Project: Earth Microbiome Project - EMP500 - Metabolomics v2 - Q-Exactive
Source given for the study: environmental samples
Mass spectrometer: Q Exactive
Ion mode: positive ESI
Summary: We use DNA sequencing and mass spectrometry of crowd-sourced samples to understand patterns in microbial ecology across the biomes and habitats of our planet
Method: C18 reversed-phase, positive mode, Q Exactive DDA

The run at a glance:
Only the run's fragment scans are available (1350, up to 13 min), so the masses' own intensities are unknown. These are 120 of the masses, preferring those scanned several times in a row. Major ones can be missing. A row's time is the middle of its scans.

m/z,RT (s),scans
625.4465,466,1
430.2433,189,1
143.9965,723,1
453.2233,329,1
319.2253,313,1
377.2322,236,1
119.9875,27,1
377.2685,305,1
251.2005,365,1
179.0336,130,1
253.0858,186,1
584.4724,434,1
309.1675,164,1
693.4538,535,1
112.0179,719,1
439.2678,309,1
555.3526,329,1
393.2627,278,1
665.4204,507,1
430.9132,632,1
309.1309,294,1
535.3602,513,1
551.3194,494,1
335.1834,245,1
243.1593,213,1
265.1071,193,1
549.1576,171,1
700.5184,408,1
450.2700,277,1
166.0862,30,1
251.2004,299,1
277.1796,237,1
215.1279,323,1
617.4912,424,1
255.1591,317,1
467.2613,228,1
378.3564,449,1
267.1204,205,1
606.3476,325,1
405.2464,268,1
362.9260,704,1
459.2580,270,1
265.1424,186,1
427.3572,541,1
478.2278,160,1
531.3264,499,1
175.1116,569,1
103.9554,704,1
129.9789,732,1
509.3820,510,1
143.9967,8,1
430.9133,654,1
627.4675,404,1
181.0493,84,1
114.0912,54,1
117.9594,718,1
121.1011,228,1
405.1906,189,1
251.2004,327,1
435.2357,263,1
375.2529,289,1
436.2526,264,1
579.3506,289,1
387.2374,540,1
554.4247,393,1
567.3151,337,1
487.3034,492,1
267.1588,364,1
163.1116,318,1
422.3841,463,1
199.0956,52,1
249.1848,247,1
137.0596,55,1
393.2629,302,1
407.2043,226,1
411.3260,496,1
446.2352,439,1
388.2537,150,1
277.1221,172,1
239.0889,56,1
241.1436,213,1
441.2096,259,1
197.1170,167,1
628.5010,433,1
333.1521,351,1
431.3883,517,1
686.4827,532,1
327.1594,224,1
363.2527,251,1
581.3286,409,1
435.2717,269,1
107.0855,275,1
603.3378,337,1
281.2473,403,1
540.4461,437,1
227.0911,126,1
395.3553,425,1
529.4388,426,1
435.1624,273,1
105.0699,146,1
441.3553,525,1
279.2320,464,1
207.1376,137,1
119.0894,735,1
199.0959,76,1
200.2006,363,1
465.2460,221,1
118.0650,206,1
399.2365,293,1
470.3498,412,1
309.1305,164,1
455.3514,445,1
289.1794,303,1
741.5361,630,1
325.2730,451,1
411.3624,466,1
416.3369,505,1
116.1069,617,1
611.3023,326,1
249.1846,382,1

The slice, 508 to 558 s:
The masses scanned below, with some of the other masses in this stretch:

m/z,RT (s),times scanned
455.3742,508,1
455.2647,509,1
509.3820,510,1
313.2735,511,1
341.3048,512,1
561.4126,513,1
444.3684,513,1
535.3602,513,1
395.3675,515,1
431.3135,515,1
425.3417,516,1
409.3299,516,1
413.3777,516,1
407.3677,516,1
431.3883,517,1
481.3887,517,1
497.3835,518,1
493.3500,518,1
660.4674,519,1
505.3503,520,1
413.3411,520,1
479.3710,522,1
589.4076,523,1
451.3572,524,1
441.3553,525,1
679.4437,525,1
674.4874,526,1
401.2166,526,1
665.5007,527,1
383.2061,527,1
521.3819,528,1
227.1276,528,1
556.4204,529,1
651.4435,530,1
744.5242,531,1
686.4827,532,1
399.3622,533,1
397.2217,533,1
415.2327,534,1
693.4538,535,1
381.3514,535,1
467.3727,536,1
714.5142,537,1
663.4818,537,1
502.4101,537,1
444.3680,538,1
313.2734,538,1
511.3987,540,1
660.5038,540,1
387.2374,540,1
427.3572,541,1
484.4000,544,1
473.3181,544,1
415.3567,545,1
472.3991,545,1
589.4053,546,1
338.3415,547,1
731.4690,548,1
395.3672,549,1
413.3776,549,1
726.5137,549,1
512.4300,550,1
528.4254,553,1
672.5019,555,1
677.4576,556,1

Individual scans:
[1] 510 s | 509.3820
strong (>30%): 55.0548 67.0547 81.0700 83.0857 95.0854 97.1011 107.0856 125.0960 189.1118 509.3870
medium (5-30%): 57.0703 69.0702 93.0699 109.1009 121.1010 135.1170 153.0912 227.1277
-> Low-mass fragments fit 153.0912 C9H13O2+, 135.1170 C10H15+, 125.0960 C8H13O+, 109.1009 C8H13+, 107.0856 C8H11+, 97.1011 C7H13+, 95.0854 C7H11+, 93.0699 C7H9+, 83.0857 C6H11+, 81.0700 C6H9+, 69.0702 C5H9+, 67.0547 C5H7+, 57.0703 C4H9+. Tentative formulas, best first: C30H53O6+, score 0.41. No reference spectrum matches.

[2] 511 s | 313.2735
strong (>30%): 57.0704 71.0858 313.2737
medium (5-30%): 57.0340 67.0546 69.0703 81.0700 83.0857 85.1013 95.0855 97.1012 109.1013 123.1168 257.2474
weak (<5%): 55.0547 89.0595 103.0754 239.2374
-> Probably MG 16:0, C19H38O4, as [M+H-H2O]+.
Peaks:
  55.0547 C4H7+
  57.0340 C3H5O+
  57.0704 C4H9+
  67.0546 C5H7+
  69.0703 C5H9+
  71.0858 C5H11+
  81.0700 C6H9+
  83.0857 C6H11+
  85.1013 C6H13+
  95.0855 C7H11+
  97.1012 C7H13+
  103.0754 C5H11O2+
  109.1013 C8H13+
  123.1168 C9H15+
  239.2374 C16H31O+
  257.2474 C16H33O2+
  313.2737 C19H37O3+ precursor

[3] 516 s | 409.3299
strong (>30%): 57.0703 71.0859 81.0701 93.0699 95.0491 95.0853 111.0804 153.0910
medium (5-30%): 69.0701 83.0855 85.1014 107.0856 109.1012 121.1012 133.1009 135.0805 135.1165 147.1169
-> Tentative composition C25H45O4+. A better scan would help confirm this.
Peaks:
  57.0703 C4H9+
  69.0701 C5H9+
  71.0859 C5H11+
  81.0701 C6H9+
  83.0855 C6H11+
  85.1014 C6H13+
  93.0699 C7H9+
  95.0491 C6H7O+
  95.0853 C7H11+
  107.0856 C8H11+
  109.1012 C8H13+
  111.0804 C7H11O+
  133.1009 C10H13+
  135.0805 C9H11O+
  135.1165 C10H15+
  147.1169 C11H15+
  153.0910 C9H13O2+

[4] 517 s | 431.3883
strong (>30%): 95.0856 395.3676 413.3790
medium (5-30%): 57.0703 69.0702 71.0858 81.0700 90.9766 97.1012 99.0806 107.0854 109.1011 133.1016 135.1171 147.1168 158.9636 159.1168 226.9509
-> Likely formula C29H50O2 ([M+H]+, ion C29H51O2+). Likely class: Steroids and steroid derivatives.
Possible structures for C29H50O2 [M+H]+ (probability):
  Stigmast-4-ene-3,6-diol, CCC(CCC(C)C1CCC2C3CC(O)C4=CC(O)CCC4(C)C3CCC12C)C(C)C: 0.19
  CCC(CCC(C)C1CCC2C3CC4OC45CC(O)CCC5(C)C3CCC12C)C(C)C: 0.04
  24-Ethylcholest-14-ene-3,16-diol, CCC(CCC(C)C1C(O)C=C2C3CCC4CC(O)CCC4(C)C3CCC21C)C(C)C: 0.04
  other: 0.73
Peaks:
  57.0703 C4H9+
  69.0702 C5H9+
  71.0858 C5H11+
  81.0700 C6H9+
  95.0856 C7H11+
  97.1012 C7H13+
  99.0806 C6H11O+
  107.0854 C8H11+
  109.1011 C8H13+
  133.1016 C10H13+
  135.1171 C10H15+
  147.1168 C11H15+
  159.1168 C12H15+
  395.3676 C29H47+

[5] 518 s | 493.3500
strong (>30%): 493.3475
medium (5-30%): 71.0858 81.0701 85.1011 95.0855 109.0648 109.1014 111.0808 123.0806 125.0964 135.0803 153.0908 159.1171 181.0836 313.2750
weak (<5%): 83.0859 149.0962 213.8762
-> Tentative composition C27H50NaO6+.
Peaks:
  71.0858 C5H11+
  81.0701 C6H9+
  83.0859 C6H11+
  85.1011 C6H13+
  95.0855 C7H11+
  109.0648 C7H9O+
  109.1014 C8H13+
  111.0808 C7H11O+
  123.0806 C8H11O+
  125.0964 C8H13O+
  135.0803 C9H11O+
  149.0962 C10H13O+
  153.0908 C9H13O2+
  159.1171 C12H15+
  181.0836 C8H14NaO3+
  493.3475 C27H50NaO6+ precursor

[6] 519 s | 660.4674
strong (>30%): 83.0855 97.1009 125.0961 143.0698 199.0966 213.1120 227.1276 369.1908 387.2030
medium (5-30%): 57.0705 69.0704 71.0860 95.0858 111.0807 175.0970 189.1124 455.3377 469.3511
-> Tentative composition C35H66NO10+.
Peaks:
  57.0705 C4H9+
  69.0704 C5H9+
  71.0860 C5H11+
  83.0855 C6H11+
  95.0858 C7H11+
  97.1009 C7H13+
  111.0807 C7H11O+
  125.0961 C8H13O+
  143.0698 C7H11O3+
  175.0970 C8H15O4+
  189.1124 C9H17O4+
  199.0966 C10H15O4+
  213.1120 C11H17O4+
  227.1276 C12H19O4+
  455.3377 C26H47O6+
  469.3511 C27H49O6+

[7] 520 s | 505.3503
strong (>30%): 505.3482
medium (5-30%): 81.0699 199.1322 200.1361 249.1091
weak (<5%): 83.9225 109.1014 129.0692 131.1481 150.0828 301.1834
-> Likely formula C28H50O6 ([M+Na]+, ion C28H50NaO6+). This ion alone may not settle the call.
Peaks:
  81.0699 C6H9+
  109.1014 C8H13+
  129.0692 C10H9+
  199.1322 C11H19O3+
  249.1091 C12H18NaO4+
  505.3482 C28H50NaO6+ precursor

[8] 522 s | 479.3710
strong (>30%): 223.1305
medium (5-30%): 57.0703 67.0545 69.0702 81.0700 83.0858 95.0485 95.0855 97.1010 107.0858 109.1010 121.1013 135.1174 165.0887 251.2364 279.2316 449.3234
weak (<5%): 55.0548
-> Likely formula C27H52O5 ([M+Na]+, ion C27H52NaO5+).
Peaks:
  55.0548 C4H7+
  57.0703 C4H9+
  67.0545 C5H7+
  69.0702 C5H9+
  81.0700 C6H9+
  83.0858 C6H11+
  95.0485 C6H7O+
  95.0855 C7H11+
  97.1010 C7H13+
  107.0858 C8H11+
  109.1010 C8H13+
  135.1174 C10H15+
  165.0887 C8H14NaO2+
  223.1305 C11H20NaO3+
  251.2364 C17H31O+
  279.2316 C18H31O2+
  449.3234 C25H46NaO5+

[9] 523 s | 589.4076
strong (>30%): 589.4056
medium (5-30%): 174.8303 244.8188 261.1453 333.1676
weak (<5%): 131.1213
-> Tentative formulas, best first: C33H58NaO7+, score 0.21. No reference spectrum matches.

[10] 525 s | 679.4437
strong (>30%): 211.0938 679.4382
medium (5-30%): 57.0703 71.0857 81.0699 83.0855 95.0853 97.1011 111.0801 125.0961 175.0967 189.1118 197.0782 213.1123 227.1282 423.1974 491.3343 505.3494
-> Low-mass fragments fit 125.0961 C8H13O+, 111.0801 C7H11O+, 97.1011 C7H13+, 95.0853 C7H11+, 83.0855 C6H11+, 81.0699 C6H9+, 71.0857 C5H11+, 57.0703 C4H9+. No confident formula. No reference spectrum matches.

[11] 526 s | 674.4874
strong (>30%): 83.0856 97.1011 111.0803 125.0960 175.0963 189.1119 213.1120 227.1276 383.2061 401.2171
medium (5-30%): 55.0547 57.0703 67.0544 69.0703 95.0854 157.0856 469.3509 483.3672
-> Low-mass fragments fit 157.0856 C8H13O3+, 125.0960 C8H13O+, 111.0803 C7H11O+, 97.1011 C7H13+, 95.0854 C7H11+, 83.0856 C6H11+, 69.0703 C5H9+, 67.0544 C5H7+, 57.0703 C4H9+. No confident formula. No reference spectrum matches.

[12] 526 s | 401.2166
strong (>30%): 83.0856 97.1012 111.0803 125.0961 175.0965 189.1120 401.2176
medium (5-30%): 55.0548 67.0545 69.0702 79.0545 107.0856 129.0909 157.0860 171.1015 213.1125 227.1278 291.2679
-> Tentative composition C20H33O8+.
Peaks:
  55.0548 C4H7+
  67.0545 C5H7+
  69.0702 C5H9+
  79.0545 C6H7+
  83.0856 C6H11+
  97.1012 C7H13+
  107.0856 C8H11+
  111.0803 C7H11O+
  125.0961 C8H13O+
  129.0909 C7H13O2+
  157.0860 C8H13O3+
  171.1015 C9H15O3+
  175.0965 C8H15O4+
  189.1120 C9H17O4+
  213.1125 C11H17O4+
  227.1278 C12H19O4+
  401.2176 C20H33O8+ precursor

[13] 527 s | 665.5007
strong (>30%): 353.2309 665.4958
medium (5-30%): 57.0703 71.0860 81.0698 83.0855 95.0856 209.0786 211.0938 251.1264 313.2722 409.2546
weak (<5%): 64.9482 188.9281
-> Low-mass fragments fit 95.0856 C7H11+, 83.0855 C6H11+, 81.0698 C6H9+, 71.0860 C5H11+, 57.0703 C4H9+. No confident formula. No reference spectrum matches.

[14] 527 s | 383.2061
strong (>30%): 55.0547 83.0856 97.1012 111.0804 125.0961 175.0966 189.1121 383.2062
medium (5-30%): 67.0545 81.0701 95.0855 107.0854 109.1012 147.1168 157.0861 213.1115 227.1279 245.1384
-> Tentative composition C20H31O7+.
Peaks:
  55.0547 C4H7+
  67.0545 C5H7+
  81.0701 C6H9+
  83.0856 C6H11+
  95.0855 C7H11+
  97.1012 C7H13+
  107.0854 C8H11+
  109.1012 C8H13+
  111.0804 C7H11O+
  125.0961 C8H13O+
  147.1168 C11H15+
  157.0861 C8H13O3+
  175.0966 C8H15O4+
  189.1121 C9H17O4+
  213.1115 C11H17O4+
  227.1279 C12H19O4+
  245.1384 C12H21O5+
  383.2062 C20H31O7+ precursor

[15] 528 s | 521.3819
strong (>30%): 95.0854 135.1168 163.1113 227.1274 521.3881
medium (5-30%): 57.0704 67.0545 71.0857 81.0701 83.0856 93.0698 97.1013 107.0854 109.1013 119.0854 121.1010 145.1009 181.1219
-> Low-mass fragments fit 163.1113 C11H15O+, 145.1009 C11H13+, 135.1168 C10H15+, 119.0854 C9H11+, 109.1013 C8H13+, 107.0854 C8H11+, 97.1013 C7H13+, 95.0854 C7H11+, 93.0698 C7H9+, 83.0856 C6H11+, 81.0701 C6H9+, 71.0857 C5H11+, 67.0545 C5H7+. Tentative formulas, best first: C31H53O6+, score 0.40. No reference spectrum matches.

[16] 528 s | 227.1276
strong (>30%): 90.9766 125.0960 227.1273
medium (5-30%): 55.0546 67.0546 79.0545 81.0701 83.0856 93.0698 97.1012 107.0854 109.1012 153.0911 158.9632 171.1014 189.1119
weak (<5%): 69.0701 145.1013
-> Composition C12H19O4+; not identified further.
Peaks:
  55.0546 C4H7+
  67.0546 C5H7+
  69.0701 C5H9+
  79.0545 C6H7+
  81.0701 C6H9+
  83.0856 C6H11+
  93.0698 C7H9+
  97.1012 C7H13+
  107.0854 C8H11+
  109.1012 C8H13+
  125.0960 C8H13O+
  153.0911 C9H13O2+
  171.1014 C9H15O3+
  189.1119 C9H17O4+
  227.1273 C12H19O4+ precursor

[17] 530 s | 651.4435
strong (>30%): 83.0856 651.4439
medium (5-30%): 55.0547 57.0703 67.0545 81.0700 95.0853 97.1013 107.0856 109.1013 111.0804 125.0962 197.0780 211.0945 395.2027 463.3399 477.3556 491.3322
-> Tentative composition C35H64NaO9+.
Peaks:
  55.0547 C4H7+
  57.0703 C4H9+
  67.0545 C5H7+
  81.0700 C6H9+
  83.0856 C6H11+
  95.0853 C7H11+
  97.1013 C7H13+
  107.0856 C8H11+
  109.1013 C8H13+
  111.0804 C7H11O+
  125.0962 C8H13O+
  197.0780 C8H14NaO4+
  211.0945 C9H16NaO4+
  395.2027 C19H32NaO7+
  463.3399 C26H48NaO5+
  651.4439 C35H64NaO9+ precursor

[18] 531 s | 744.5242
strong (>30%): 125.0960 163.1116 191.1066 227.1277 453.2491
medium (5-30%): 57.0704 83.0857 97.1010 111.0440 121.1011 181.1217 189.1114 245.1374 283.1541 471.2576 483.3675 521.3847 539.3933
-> Tentative composition C40H74NO11+.
Peaks:
  57.0704 C4H9+
  83.0857 C6H11+
  97.1010 C7H13+
  111.0440 C6H7O2+
  125.0960 C8H13O+
  163.1116 C11H15O+
  181.1217 C11H17O2+
  189.1114 C9H17O4+
  191.1066 C12H15O2+
  227.1277 C12H19O4+
  245.1374 C12H21O5+
  283.1541 C15H23O5+
  471.2576 C24H39O9+
  483.3675 C28H51O6+
  521.3847 C31H53O6+
  539.3933 C31H55O7+

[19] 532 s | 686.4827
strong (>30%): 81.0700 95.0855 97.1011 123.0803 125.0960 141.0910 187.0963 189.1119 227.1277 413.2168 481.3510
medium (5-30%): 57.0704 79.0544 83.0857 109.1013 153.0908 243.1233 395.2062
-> Tentative composition C37H68NO10+.
Peaks:
  57.0704 C4H9+
  79.0544 C6H7+
  81.0700 C6H9+
  83.0857 C6H11+
  95.0855 C7H11+
  97.1011 C7H13+
  109.1013 C8H13+
  123.0803 C8H11O+
  125.0960 C8H13O+
  141.0910 C8H13O2+
  153.0908 C9H13O2+
  187.0963 C9H15O4+
  189.1119 C9H17O4+
  227.1277 C12H19O4+
  243.1233 C12H19O5+
  413.2168 C21H33O8+
  481.3510 C28H49O6+

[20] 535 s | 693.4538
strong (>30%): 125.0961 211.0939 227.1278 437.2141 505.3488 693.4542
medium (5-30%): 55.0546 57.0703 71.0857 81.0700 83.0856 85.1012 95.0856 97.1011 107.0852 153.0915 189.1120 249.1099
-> Tentative composition C37H66NaO10+.
Peaks:
  55.0546 C4H7+
  57.0703 C4H9+
  71.0857 C5H11+
  81.0700 C6H9+
  83.0856 C6H11+
  85.1012 C6H13+
  95.0856 C7H11+
  97.1011 C7H13+
  107.0852 C8H11+
  125.0961 C8H13O+
  153.0915 C9H13O2+
  189.1120 C9H17O4+
  211.0939 C9H16NaO4+
  227.1278 C12H19O4+
  249.1099 C12H18NaO4+
  437.2141 C21H34NaO8+
  505.3488 C28H50NaO6+
  693.4542 C37H66NaO10+ precursor

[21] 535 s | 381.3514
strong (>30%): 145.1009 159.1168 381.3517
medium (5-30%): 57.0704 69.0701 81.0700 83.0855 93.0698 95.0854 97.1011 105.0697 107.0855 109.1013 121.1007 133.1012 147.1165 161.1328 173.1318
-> Likely formula C28H48O2 ([M+H-2H2O]+, ion C28H45+). Likely class: Steroids and steroid derivatives.
Peaks:
  57.0704 C4H9+
  69.0701 C5H9+
  81.0700 C6H9+
  83.0855 C6H11+
  93.0698 C7H9+
  95.0854 C7H11+
  97.1011 C7H13+
  105.0697 C8H9+
  107.0855 C8H11+
  109.1013 C8H13+
  133.1012 C10H13+
  145.1009 C11H13+
  147.1165 C11H15+
  159.1168 C12H15+
  161.1328 C12H17+
  173.1318 C13H17+
  381.3517 C28H45+ precursor

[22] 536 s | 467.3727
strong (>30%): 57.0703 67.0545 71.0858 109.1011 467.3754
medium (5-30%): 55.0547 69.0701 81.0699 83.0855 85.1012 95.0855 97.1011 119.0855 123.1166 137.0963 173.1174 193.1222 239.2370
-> Tentative composition C28H51O5+.
Peaks:
  55.0547 C4H7+
  57.0703 C4H9+
  67.0545 C5H7+
  69.0701 C5H9+
  71.0858 C5H11+
  81.0699 C6H9+
  83.0855 C6H11+
  85.1012 C6H13+
  95.0855 C7H11+
  97.1011 C7H13+
  109.1011 C8H13+
  119.0855 C9H11+
  123.1166 C9H15+
  137.0963 C9H13O+
  173.1174 C9H17O3+
  193.1222 C12H17O2+
  239.2370 C16H31O+
  467.3754 C28H51O5+ precursor

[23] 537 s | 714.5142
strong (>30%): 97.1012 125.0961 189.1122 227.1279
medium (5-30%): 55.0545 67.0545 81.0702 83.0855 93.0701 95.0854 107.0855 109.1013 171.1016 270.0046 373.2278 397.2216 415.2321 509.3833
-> Tentative composition C39H72NO10+.
Peaks:
  55.0545 C4H7+
  67.0545 C5H7+
  81.0702 C6H9+
  83.0855 C6H11+
  93.0701 C7H9+
  95.0854 C7H11+
  97.1012 C7H13+
  107.0855 C8H11+
  109.1013 C8H13+
  125.0961 C8H13O+
  171.1016 C9H15O3+
  189.1122 C9H17O4+
  227.1279 C12H19O4+
  397.2216 C21H33O7+
  415.2321 C21H35O8+
  509.3833 C30H53O6+

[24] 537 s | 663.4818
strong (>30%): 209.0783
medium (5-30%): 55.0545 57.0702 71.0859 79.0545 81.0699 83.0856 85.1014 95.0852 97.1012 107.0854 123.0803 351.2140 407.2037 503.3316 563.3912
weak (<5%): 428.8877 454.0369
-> Likely formula C37H68O8 ([M+Na]+, ion C37H68NaO8+). A better scan would help confirm this.
Peaks:
  55.0545 C4H7+
  57.0702 C4H9+
  71.0859 C5H11+
  79.0545 C6H7+
  81.0699 C6H9+
  83.0856 C6H11+
  85.1014 C6H13+
  95.0852 C7H11+
  97.1012 C7H13+
  107.0854 C8H11+
  123.0803 C8H11O+
  209.0783 C9H14NaO4+
  351.2140 C18H32NaO5+
  407.2037 C20H32NaO7+
  563.3912 C31H56NaO7+

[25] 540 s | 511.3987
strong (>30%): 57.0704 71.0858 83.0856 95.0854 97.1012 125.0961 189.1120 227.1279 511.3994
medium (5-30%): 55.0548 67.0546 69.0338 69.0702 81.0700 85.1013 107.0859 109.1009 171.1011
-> Tentative composition C30H55O6+. Likely class: Glycerolipids.
Peaks:
  55.0548 C4H7+
  57.0704 C4H9+
  67.0546 C5H7+
  69.0338 C4H5O+
  69.0702 C5H9+
  71.0858 C5H11+
  81.0700 C6H9+
  83.0856 C6H11+
  85.1013 C6H13+
  95.0854 C7H11+
  97.1012 C7H13+
  107.0859 C8H11+
  109.1009 C8H13+
  125.0961 C8H13O+
  171.1011 C9H15O3+
  189.1120 C9H17O4+
  227.1279 C12H19O4+
  511.3994 C30H55O6+ precursor

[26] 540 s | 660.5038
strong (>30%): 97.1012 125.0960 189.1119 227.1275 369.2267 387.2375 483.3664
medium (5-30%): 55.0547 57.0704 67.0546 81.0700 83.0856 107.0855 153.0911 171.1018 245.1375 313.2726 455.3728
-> Tentative composition C36H70NO9+.
Peaks:
  55.0547 C4H7+
  57.0704 C4H9+
  67.0546 C5H7+
  81.0700 C6H9+
  83.0856 C6H11+
  97.1012 C7H13+
  107.0855 C8H11+
  125.0960 C8H13O+
  153.0911 C9H13O2+
  171.1018 C9H15O3+
  189.1119 C9H17O4+
  227.1275 C12H19O4+
  245.1375 C12H21O5+
  313.2726 C19H37O3+
  387.2375 C20H35O7+
  455.3728 C27H51O5+
  483.3664 C28H51O6+

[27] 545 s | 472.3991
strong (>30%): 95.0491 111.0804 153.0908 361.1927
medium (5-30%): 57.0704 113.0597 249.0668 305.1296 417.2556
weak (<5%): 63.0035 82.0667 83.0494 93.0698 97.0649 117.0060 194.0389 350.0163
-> Tentative composition C27H54NO5+.
Peaks:
  57.0704 C4H9+
  93.0698 C7H9+
  95.0491 C6H7O+
  111.0804 C7H11O+
  113.0597 C6H9O2+
  153.0908 C9H13O2+

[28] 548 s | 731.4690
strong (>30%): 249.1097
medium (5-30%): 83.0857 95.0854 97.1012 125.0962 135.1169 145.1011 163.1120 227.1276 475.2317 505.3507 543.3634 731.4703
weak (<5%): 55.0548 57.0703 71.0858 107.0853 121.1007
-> Likely formula C40H68O10 ([M+Na]+, ion C40H68NaO10+). This ion alone may not settle the call.
Peaks:
  57.0703 C4H9+
  71.0858 C5H11+
  83.0857 C6H11+
  95.0854 C7H11+
  97.1012 C7H13+
  107.0853 C8H11+
  125.0962 C8H13O+
  135.1169 C10H15+
  145.1011 C11H13+
  163.1120 C11H15O+
  227.1276 C12H19O4+
  249.1097 C12H18NaO4+
  731.4703 C40H68NaO10+ precursor

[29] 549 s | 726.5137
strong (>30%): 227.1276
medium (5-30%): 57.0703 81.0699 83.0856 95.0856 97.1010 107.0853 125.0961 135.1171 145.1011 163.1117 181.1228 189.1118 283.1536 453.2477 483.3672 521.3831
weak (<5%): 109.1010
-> Comes out with scan 28, and together they fit one molecule, C40H68O10, as [M+Na]+ there and [M+NH4]+ here. The ion is then C40H72NO10+.
Peaks:
  57.0703 C4H9+
  81.0699 C6H9+
  83.0856 C6H11+
  95.0856 C7H11+
  97.1010 C7H13+
  107.0853 C8H11+
  109.1010 C8H13+
  125.0961 C8H13O+
  135.1171 C10H15+
  145.1011 C11H13+
  163.1117 C11H15O+
  181.1228 C11H17O2+
  189.1118 C9H17O4+
  227.1276 C12H19O4+
  283.1536 C15H23O5+
  453.2477 C24H37O8+
  483.3672 C28H51O6+
  521.3831 C31H53O6+

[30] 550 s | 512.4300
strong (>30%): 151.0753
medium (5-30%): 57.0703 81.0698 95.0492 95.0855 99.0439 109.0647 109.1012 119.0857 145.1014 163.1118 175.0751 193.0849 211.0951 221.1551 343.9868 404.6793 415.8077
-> Tentative formulas, best first: C30H58NO5+, score 0.73. Assuming C30H58NO5+: peaks explained: 193.0849 C11H13O3+, 175.0751 C11H11O2+, 163.1118 C11H15O+, 151.0753 C9H11O2+, 145.1014 C11H13+, 119.0857 C9H11+, 109.1012 C8H13+, 109.0647 C7H9O+, 99.0439 C5H7O2+, 95.0855 C7H11+, 95.0492 C6H7O+, 81.0698 C6H9+, 57.0703 C4H9+. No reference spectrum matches.

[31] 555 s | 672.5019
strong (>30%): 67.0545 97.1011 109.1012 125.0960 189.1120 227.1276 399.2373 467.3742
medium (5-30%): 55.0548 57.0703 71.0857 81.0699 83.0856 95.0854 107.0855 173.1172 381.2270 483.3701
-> Tentative composition C37H70NO9+.
Peaks:
  55.0548 C4H7+
  57.0703 C4H9+
  67.0545 C5H7+
  71.0857 C5H11+
  81.0699 C6H9+
  83.0856 C6H11+
  95.0854 C7H11+
  97.1011 C7H13+
  107.0855 C8H11+
  109.1012 C8H13+
  125.0960 C8H13O+
  173.1172 C9H17O3+
  189.1120 C9H17O4+
  227.1276 C12H19O4+
  399.2373 C21H35O7+
  467.3742 C28H51O5+

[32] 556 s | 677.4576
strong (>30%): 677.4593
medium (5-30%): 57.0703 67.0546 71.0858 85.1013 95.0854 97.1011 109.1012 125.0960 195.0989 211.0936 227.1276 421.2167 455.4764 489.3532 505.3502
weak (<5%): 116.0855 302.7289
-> Tentative composition C37H66NaO9+.
Peaks:
  57.0703 C4H9+
  67.0546 C5H7+
  71.0858 C5H11+
  85.1013 C6H13+
  95.0854 C7H11+
  97.1011 C7H13+
  109.1012 C8H13+
  125.0960 C8H13O+
  195.0989 C9H16NaO3+
  211.0936 C9H16NaO4+
  227.1276 C12H19O4+
  489.3532 C28H50NaO5+
  505.3502 C28H50NaO6+
  677.4593 C37H66NaO9+ precursor

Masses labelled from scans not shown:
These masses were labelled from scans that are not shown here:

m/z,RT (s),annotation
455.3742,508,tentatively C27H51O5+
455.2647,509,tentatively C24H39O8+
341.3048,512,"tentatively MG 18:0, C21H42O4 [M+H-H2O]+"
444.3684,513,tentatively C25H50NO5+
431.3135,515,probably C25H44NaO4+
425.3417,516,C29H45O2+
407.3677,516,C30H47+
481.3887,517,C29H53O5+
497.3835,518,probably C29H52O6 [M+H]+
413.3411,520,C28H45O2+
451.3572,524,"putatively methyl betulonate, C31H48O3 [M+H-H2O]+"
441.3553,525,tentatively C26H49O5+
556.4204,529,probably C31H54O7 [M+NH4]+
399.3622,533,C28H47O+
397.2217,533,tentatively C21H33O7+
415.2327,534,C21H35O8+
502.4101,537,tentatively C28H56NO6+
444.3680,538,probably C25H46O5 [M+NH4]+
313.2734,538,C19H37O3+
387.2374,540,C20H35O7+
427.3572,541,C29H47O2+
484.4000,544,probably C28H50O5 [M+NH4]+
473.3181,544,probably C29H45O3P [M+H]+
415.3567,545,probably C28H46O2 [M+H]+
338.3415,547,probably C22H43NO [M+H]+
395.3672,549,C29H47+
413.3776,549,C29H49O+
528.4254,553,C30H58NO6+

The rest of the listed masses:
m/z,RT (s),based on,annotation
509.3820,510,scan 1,no label
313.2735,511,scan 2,"likely MG 16:0, C19H38O4 [M+H-H2O]+"
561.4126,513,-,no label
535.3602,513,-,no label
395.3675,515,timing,probably [M+H-2H2O]+ of the molecule that gives 431.3883 (C29H50O2)
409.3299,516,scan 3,tentatively C25H45O4+
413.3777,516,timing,probably [M+H-H2O]+ of the molecule that gives 431.3883 (C29H50O2)
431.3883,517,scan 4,probably C29H50O2 [M+H]+
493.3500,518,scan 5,tentatively C27H50NaO6+
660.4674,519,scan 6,tentatively C35H66NO10+
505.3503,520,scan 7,probably C28H50O6 [M+Na]+
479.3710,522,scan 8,probably C27H52O5 [M+Na]+
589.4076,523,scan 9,no label
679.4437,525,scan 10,no label
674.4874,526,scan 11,no label
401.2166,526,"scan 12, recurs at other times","tentatively C20H33O8+ (perhaps background, or a peak's tail)"
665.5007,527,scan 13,no label
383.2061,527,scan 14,tentatively C20H31O7+
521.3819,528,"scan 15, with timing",probably [M+H-H2O]+ of the molecule that gives 556.4204 (C31H54O7)
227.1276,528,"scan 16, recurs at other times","C12H19O4+ (perhaps background, or a peak's tail)"
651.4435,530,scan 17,tentatively C35H64NaO9+
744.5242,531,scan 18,tentatively C40H74NO11+
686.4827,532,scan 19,tentatively C37H68NO10+
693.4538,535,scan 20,tentatively C37H66NaO10+
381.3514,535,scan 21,probably C28H48O2 [M+H-2H2O]+
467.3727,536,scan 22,tentatively C28H51O5+
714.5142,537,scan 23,tentatively C39H72NO10+
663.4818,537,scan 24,probably C37H68O8 [M+Na]+
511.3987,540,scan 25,tentatively C30H55O6+
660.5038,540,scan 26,tentatively C36H70NO9+
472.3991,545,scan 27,tentatively C27H54NO5+
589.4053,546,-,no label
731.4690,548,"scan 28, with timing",probably [M+Na]+ of the molecule that gives 726.5137 (C40H68O10)
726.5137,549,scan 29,probably C40H68O10 [M+NH4]+
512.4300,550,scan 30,no label
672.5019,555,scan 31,tentatively C37H70NO9+
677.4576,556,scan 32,tentatively C37H66NaO9+

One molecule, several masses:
- At 517 s, 3 masses probably come from one molecule, C29H50O2: 431.3883 [M+H]+, 413.3777 [M+H-H2O]+ and 395.3675 [M+H-2H2O]+.
- At 529 s, 2 masses probably come from one molecule, C31H54O7: 556.4204 [M+NH4]+ and 521.3819 [M+H-H2O]+.
- At 549 s, 2 masses probably come from one molecule, C40H68O10: 726.5137 [M+NH4]+ and 731.4690 [M+Na]+.